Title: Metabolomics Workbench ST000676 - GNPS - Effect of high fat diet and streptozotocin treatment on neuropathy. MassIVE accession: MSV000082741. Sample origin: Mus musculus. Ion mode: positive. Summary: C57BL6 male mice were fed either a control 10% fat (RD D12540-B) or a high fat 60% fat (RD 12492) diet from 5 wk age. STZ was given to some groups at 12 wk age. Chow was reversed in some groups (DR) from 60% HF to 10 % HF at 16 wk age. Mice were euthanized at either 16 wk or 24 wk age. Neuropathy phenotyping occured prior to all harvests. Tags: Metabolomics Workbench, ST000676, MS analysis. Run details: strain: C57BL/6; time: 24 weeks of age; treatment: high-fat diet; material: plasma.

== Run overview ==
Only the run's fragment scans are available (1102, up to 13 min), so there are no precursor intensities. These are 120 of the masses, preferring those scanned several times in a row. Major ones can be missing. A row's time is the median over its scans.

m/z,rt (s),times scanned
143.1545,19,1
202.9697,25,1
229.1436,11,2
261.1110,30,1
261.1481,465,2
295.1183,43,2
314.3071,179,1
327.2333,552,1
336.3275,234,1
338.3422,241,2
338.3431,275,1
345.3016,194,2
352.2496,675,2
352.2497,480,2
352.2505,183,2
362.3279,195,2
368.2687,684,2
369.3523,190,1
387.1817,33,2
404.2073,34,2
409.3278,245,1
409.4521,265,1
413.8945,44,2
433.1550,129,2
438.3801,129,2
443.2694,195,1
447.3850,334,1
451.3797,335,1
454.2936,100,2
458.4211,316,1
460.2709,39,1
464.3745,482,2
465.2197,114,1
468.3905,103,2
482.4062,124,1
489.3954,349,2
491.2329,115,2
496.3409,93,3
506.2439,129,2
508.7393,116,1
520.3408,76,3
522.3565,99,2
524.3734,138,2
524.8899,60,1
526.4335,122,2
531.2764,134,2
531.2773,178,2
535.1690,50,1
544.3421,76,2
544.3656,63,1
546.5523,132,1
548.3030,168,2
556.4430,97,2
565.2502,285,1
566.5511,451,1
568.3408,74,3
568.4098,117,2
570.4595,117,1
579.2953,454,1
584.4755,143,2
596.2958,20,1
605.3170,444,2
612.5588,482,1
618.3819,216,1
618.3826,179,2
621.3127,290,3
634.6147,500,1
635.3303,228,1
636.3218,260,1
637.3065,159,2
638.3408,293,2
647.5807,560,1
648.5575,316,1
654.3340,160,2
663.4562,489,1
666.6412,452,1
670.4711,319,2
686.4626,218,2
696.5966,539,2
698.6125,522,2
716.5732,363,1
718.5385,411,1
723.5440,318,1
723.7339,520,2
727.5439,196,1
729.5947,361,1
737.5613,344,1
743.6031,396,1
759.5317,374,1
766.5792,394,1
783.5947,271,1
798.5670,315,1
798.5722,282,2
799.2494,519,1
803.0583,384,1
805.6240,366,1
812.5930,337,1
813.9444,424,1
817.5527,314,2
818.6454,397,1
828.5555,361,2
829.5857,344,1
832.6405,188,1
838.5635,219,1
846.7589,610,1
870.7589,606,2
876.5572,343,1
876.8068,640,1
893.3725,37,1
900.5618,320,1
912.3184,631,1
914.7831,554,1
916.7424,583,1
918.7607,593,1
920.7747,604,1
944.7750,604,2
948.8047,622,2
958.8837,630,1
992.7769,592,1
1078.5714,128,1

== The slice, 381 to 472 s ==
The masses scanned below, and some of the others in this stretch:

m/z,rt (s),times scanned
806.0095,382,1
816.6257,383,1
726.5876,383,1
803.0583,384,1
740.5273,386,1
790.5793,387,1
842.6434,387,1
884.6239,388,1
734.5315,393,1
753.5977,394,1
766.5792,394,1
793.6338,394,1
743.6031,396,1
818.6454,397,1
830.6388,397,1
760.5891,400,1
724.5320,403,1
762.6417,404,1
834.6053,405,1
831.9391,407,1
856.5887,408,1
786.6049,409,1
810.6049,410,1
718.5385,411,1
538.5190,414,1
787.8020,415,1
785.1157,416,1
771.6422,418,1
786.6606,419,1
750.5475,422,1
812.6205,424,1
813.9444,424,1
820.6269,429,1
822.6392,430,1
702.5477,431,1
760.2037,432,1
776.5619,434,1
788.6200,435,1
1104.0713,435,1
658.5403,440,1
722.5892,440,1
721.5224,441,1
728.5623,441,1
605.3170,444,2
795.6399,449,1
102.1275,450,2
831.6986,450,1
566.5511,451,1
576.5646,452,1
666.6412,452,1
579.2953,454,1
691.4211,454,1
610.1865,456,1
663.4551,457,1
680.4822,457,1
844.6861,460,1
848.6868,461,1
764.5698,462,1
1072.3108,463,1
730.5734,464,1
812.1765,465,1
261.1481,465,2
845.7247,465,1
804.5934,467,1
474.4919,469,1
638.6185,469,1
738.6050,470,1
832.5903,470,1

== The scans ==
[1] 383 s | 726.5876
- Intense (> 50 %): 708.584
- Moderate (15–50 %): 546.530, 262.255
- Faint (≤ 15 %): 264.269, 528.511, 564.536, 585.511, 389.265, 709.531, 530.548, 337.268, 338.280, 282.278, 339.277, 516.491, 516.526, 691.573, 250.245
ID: Tentative composition C42H80NO8+. A better scan would help confirm this.

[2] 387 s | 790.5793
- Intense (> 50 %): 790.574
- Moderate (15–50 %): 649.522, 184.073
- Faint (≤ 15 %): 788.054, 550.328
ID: Probably PC O-38:7, C46H80NO7P, as [M+H]+. (p = 0.85).
Peak assignments:
m/z 184.073 C5H15NO4P+
m/z 649.522 C43H69O4+
m/z 790.574 C46H81NO7P+ (precursor)

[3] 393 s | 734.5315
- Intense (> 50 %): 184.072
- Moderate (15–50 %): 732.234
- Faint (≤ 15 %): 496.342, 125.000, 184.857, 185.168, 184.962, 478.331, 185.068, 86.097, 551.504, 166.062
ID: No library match. Candidate ion formulas, none certain: C39H77NO9P+, score 0.10.

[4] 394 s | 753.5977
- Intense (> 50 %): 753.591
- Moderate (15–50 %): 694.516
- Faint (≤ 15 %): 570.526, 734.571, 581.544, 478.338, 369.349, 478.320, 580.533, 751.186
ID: C41H83N2NaO6P+; most likely C41H83N2O6P as [M+Na]+. No structure assigned. (p = 0.85).
Peak assignments:
m/z 694.516 C38H74NNaO6P+ loss of C3H9N
m/z 753.591 C41H83N2NaO6P+ (precursor)

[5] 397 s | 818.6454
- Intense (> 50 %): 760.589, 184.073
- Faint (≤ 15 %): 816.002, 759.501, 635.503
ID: Tentative composition C47H90NNaO6P+. This ion alone may not settle the call.

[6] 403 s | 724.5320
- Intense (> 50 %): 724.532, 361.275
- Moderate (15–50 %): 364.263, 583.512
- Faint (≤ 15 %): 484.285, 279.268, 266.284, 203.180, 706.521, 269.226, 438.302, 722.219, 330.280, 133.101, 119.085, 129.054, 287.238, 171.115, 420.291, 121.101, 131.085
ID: Tentatively the lipid PE O-36:5 (C41H74NO7P, [M+H]+). (p = 0.59).
Peak assignments:
m/z 203.180 C15H23+
m/z 266.284 C18H36N+
m/z 269.226 C20H29+
m/z 279.268 C19H35O+
m/z 361.275 C23H37O3+
m/z 484.285 C25H43NO6P+
m/z 583.512 C39H67O3+
m/z 706.521 C41H73NO6P+ loss of H2O
m/z 724.532 C41H75NO7P+ (precursor)

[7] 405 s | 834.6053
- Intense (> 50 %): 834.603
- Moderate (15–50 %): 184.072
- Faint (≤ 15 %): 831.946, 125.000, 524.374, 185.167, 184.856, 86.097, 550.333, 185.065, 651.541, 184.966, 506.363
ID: [M+H]+ of PC 40:6, C48H84NO8P (rule-based lipid annotation).
Peak assignments:
m/z 86.097 C5H12N+
m/z 125.000 C2H6O4P+
m/z 184.072 C5H15NO4P+
m/z 550.333 C30H49NO6P+
m/z 834.603 C48H85NO8P+ (precursor)

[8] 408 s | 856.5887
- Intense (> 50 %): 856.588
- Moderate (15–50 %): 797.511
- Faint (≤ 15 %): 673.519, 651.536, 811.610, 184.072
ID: Comes out with scan 7, and the two masses fit one molecule, C48H84NO8P, as [M+H]+ there and [M+Na]+ here. So this ion is probably C48H84NNaO8P+.
Peak assignments:
m/z 797.511 C45H75NaO8P+ loss of C3H9N
m/z 856.588 C48H84NNaO8P+ (precursor)

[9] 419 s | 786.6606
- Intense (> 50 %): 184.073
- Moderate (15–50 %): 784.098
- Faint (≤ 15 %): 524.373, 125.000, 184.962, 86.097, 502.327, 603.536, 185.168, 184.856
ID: Probably SM 40:2;O2, C45H89N2O6P, as [M+H]+. The selected precursor is its M+1 isotope peak. (p = 0.76)

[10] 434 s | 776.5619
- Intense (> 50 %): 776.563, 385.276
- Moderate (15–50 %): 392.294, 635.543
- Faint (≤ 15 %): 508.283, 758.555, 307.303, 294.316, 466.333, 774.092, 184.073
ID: Tentatively the lipid PE O-40:7 (C45H78NO7P, [M+H]+). (p = 0.51).
Peak assignments:
m/z 385.276 C25H37O3+
m/z 508.283 C27H43NO6P+
m/z 635.543 C43H71O3+
m/z 758.555 C45H77NO6P+ loss of H2O
m/z 776.563 C45H79NO7P+ (precursor)

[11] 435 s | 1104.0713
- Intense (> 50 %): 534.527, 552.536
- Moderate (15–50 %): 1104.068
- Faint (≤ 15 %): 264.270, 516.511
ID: Tentative composition C70H139N2O6+. Some main peaks are unassigned, so the spectrum may be mixed.

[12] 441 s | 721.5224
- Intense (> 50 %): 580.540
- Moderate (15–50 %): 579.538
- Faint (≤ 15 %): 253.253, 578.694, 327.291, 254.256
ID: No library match. Candidate ion formulas, none certain: C42H74O7P+, score 0.10.

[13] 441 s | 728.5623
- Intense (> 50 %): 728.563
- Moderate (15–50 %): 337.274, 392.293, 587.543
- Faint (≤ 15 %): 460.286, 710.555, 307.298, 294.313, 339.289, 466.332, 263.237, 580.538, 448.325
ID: Tentatively the lipid PE O-36:3 (C41H78NO7P, [M+H]+). (p = 0.52).
Peak assignments:
m/z 307.298 C21H39O+
m/z 337.274 C21H37O3+
m/z 460.286 C23H43NO6P+
m/z 587.543 C39H71O3+
m/z 728.563 C41H79NO7P+ (precursor)

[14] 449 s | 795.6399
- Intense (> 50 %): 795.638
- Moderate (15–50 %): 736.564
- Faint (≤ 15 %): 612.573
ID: C44H89N2NaO6P+; most likely C44H89N2O6P as [M+Na]+. No structure assigned. (p = 0.95). Likely class: Sphingolipids.
Peak assignments:
m/z 736.564 C41H80NNaO6P+ loss of C3H9N
m/z 795.638 C44H89N2NaO6P+ (precursor)

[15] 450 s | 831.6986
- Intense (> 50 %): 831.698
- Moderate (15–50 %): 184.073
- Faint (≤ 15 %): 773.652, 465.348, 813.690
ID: Tentatively the lipid SM 42:1;O3 (C47H95N2O7P, [M+H]+). A better scan would help confirm this. (p = 0.67).
Peak assignments:
m/z 184.073 C5H15NO4P+
m/z 465.348 C23H50N2O5P+
m/z 773.652 C44H90N2O6P+ loss of C3H6O
m/z 813.690 C47H94N2O6P+ loss of H2O
m/z 831.698 C47H96N2O7P+ (precursor)

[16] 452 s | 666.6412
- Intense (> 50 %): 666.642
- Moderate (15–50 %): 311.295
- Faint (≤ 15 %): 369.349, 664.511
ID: Tentative composition C42H84NO4+. (p = 0.84).
Structure candidates for C42H84NO4 [M]+, most likely first:
dimethylbis[2-(octadecanoyloxy)ethyl]azanium, CCCCCCCCCCCCCCCCCC(=O)OCC[N+](C)(C)CCOC(=O)CCCCCCCCCCCCCCCCC: 22%
none of these: 78%
Peak assignments:
m/z 311.295 C20H39O2+
m/z 666.642 C42H84NO4+ (precursor)

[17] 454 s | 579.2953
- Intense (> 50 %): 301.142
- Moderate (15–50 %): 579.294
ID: Tentative composition C32H44NaO8+. A better scan would help confirm this. (p = 0.80)

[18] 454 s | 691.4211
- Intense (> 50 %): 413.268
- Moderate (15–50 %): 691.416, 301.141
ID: Tentative composition C40H60NaO8+. A better scan would help confirm this. (p = 0.82).
Peak assignments:
m/z 301.141 C16H22NaO4+
m/z 691.416 C40H60NaO8+ (precursor)

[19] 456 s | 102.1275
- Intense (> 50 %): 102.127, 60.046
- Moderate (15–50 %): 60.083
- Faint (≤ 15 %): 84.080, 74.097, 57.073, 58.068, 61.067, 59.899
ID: Tentative composition C6H16N+.

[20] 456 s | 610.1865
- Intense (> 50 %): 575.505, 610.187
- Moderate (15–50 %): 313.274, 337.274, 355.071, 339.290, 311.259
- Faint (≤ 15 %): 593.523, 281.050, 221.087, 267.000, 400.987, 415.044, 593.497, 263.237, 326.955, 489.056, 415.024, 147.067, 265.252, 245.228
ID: Likely siloxane background ion. A better scan would help confirm this. (p = 0.93)

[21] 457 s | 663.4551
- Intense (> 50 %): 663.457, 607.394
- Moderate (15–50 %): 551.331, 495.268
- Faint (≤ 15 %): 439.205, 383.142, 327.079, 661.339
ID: Neutral formula C42H63O4P ([M+H]+); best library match Tris(2,4-di-tert-butylphenyl)phosphate, SMILES CC(C)(C)c1ccc(OP(=O)(Oc2ccc(C(C)(C)C)cc2C(C)(C)C)Oc2ccc(C(C)(C)C)cc2C(C)(C)C)c(C(C)(C)C)c1.
Peak assignments:
m/z 383.142 C22H24O4P+
m/z 439.205 C26H32O4P+
m/z 495.268 C30H40O4P+
m/z 551.331 C34H48O4P+
m/z 607.394 C38H56O4P+ loss of C4H8
m/z 663.457 C42H64O4P+ (precursor)

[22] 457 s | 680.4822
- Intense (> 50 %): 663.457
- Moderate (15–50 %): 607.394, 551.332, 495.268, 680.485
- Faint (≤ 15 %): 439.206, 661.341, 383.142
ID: Elutes with scan 21, and together they fit one molecule, C42H63O4P, as [M+H]+ there and [M+NH4]+ here. [M+NH4]+ of C42H63O4P; best candidate, uncertain: Tris(2,4-di-tert-butylphenyl)phosphate, CC(C)(C)c1ccc(OP(=O)(Oc2ccc(C(C)(C)C)cc2C(C)(C)C)Oc2ccc(C(C)(C)C)cc2C(C)(C)C)c(C(C)(C)C)c1. (p = 0.61).
Structure candidates for C42H63O4P [M+NH4]+, most likely first:
Tris(2,4-di-tert-butylphenyl)phosphate, CC(C)(C)c1ccc(OP(=O)(Oc2ccc(C(C)(C)C)cc2C(C)(C)C)Oc2ccc(C(C)(C)C)cc2C(C)(C)C)c(C(C)(C)C)c1: 61%
tris(3,5-ditert-butylphenyl) phosphate, CC(C)(C)c1cc(OP(=O)(Oc2cc(C(C)(C)C)cc(C(C)(C)C)c2)Oc2cc(C(C)(C)C)cc(C(C)(C)C)c2)cc(C(C)(C)C)c1: 4%
none of these: 35%
Peak assignments:
m/z 439.206 C26H32O4P+
m/z 495.268 C30H40O4P+
m/z 551.332 C34H48O4P+
m/z 607.394 C38H56O4P+ loss of C4H11N
m/z 663.457 C42H64O4P+ loss of NH3
m/z 680.485 C42H67NO4P+ (precursor)

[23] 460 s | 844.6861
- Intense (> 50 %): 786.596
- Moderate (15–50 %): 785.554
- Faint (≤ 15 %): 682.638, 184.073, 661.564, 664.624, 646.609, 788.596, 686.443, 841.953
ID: Ion formula C48H94NO10+; adduct and structure open.

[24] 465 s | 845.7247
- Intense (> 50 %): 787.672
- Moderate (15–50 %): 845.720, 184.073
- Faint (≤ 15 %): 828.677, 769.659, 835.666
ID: Probably HexCer 42:1;O3, C48H93NO9, as [M+NH4]+. A better scan would help confirm this. (p = 0.82).
Peak assignments:
m/z 787.672 C45H91N2O8+ loss of C3H6O
m/z 845.720 C48H97N2O9+ (precursor)

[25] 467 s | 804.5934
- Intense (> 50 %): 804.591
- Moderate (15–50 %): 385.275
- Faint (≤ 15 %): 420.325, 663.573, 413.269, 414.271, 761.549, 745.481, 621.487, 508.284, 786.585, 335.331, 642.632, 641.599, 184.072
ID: Probably PE O-42:7, C47H82NO7P, as [M+H]+. (p = 0.72).
Peak assignments:
m/z 335.331 C23H43O+
m/z 385.275 C25H37O3+
m/z 508.284 C27H43NO6P+
m/z 663.573 C45H75O3+
m/z 761.549 C45H78O7P+ loss of C2H5N
m/z 786.585 C47H81NO6P+ loss of H2O
m/z 804.591 C47H83NO7P+ (precursor)

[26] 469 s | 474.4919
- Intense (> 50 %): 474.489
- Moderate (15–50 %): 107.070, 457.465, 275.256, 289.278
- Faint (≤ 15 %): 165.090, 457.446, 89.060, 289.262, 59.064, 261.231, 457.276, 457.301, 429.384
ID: C29H64NO3+; most likely C29H60O3 as [M+NH4]+. No structure assigned. A better scan would help confirm this. (p = 0.73).
Structure candidates for C29H60O3 [M+NH4]+, most likely first:
1-[2-(2-dodecoxyethoxy)ethoxy]tridecane, CCCCCCCCCCCCCOCCOCCOCCCCCCCCCCCC: 32%
none of these: 68%
Peak assignments:
m/z 107.070 C4H11O3+
m/z 275.256 C16H35O3+
m/z 457.465 C29H61O3+ loss of NH3
m/z 474.489 C29H64NO3+ (precursor)

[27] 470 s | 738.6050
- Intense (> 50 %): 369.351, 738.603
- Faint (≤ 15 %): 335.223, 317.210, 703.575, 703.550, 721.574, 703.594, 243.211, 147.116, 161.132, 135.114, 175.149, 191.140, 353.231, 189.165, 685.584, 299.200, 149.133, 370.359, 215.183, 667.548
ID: [M+NH4]+ of C47H76O5; a weak lead is CCCCCC(O)C=CC1C(O)CC(=O)C1CC=CCCCC(=O)OC1CCC2(C)C(=CCC3C2CCC2(C)C(C(C)CCCC(C)C)CCC32)C1 or something close to it. (p = 0.51).
Structure candidates for C47H76O5 [M+NH4]+, most likely first:
CCCCCC(O)C=CC1C(O)CC(=O)C1CC=CCCCC(=O)OC1CCC2(C)C(=CCC3C2CCC2(C)C(C(C)CCCC(C)C)CCC32)C1: 30%
none of these: 70%
Peak assignments:
m/z 317.210 C20H29O3+
m/z 335.223 C20H31O4+
m/z 369.351 C27H45+
m/z 738.603 C47H80NO5+ (precursor)

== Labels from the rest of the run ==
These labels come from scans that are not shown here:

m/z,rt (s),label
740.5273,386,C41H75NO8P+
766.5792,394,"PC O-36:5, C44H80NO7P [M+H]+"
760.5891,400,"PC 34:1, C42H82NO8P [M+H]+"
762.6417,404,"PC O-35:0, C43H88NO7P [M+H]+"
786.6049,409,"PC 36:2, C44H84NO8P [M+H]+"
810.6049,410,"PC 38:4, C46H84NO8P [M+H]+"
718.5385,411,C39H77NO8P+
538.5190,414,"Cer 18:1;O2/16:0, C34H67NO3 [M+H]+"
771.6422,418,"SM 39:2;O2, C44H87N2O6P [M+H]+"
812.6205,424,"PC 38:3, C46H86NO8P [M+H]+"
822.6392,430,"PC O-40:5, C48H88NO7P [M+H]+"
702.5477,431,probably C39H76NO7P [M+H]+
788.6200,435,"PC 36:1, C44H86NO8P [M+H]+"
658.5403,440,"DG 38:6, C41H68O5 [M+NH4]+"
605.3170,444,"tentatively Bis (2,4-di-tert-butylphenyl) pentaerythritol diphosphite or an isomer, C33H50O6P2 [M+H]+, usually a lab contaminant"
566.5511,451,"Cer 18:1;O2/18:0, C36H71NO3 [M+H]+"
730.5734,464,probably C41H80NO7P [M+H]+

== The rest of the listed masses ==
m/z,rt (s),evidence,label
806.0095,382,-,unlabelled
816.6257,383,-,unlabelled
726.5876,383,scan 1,tentatively C42H80NO8+
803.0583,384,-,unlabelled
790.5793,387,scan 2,"likely PC O-38:7, C46H80NO7P [M+H]+"
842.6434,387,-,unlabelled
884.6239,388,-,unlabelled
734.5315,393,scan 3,unlabelled
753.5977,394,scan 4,probably C41H83N2O6P [M+Na]+
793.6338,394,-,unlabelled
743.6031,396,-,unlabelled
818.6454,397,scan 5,tentatively C47H90NNaO6P+
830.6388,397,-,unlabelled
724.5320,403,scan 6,"tentatively PE O-36:5, C41H74NO7P [M+H]+"
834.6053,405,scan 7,"PC 40:6, C48H84NO8P [M+H]+"
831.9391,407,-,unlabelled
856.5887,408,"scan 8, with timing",probably [M+Na]+ of the molecule that gives 834.6053 (PC 40:6)
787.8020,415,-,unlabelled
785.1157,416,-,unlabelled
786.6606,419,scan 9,perhaps an isotope peak of C45H90N2O6P+
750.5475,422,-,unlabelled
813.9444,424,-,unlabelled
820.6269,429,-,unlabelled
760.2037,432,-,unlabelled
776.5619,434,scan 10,"tentatively PE O-40:7, C45H78NO7P [M+H]+"
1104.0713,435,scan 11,tentatively C70H139N2O6+ (the spectrum may be mixed)
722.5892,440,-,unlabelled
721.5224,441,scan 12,unlabelled
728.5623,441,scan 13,"tentatively PE O-36:3, C41H78NO7P [M+H]+"
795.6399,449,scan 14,probably C44H89N2O6P [M+Na]+
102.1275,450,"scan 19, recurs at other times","tentatively C6H16N+ (perhaps background, or a peak's tail)"
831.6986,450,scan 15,"tentatively SM 42:1;O3, C47H95N2O7P [M+H]+"
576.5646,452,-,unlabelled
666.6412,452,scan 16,tentatively C42H84NO4+
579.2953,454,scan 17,tentatively C32H44NaO8+
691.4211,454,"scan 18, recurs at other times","tentatively C40H60NaO8+ (perhaps background, or a peak's tail)"
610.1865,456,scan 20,probably a siloxane background ion
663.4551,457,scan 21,"putatively Tris(2,4-di-tert-butylphenyl)phosphate, C42H63O4P [M+H]+, usually a lab contaminant"
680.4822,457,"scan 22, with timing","probably [M+NH4]+ of the molecule that gives 663.4551 (putatively Tris(2,4-di-tert-butylphenyl)phosphate), usually a lab contaminant"
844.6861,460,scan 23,probably C48H94NO10+
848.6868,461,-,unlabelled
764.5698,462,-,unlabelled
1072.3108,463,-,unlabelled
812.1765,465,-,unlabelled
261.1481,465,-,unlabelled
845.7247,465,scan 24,"likely HexCer 42:1;O3, C48H93NO9 [M+NH4]+"
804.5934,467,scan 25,"likely PE O-42:7, C47H82NO7P [M+H]+"
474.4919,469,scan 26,probably C29H60O3 [M+NH4]+
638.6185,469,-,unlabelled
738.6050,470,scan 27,"tentatively CCCCCC(O)C=CC1C(O)CC(=O)C1CC=CCCCC(=O)OC1CCC2(C)C(=CCC3C2CCC2(C)C(C(C)CCCC(C)C)CCC32)C1 or an isomer, C47H76O5 [M+NH4]+"
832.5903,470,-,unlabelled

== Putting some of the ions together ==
- At 405 s, 2 masses probably come from one molecule, PC 40:6 (C48H84NO8P): 834.6053 [M+H]+ and 856.5887 [M+Na]+.
- At 457 s, 2 masses probably come from one molecule, putatively Tris(2,4-di-tert-butylphenyl)phosphate (C42H63O4P), usually a lab contaminant: 663.4551 [M+H]+ and 680.4822 [M+NH4]+.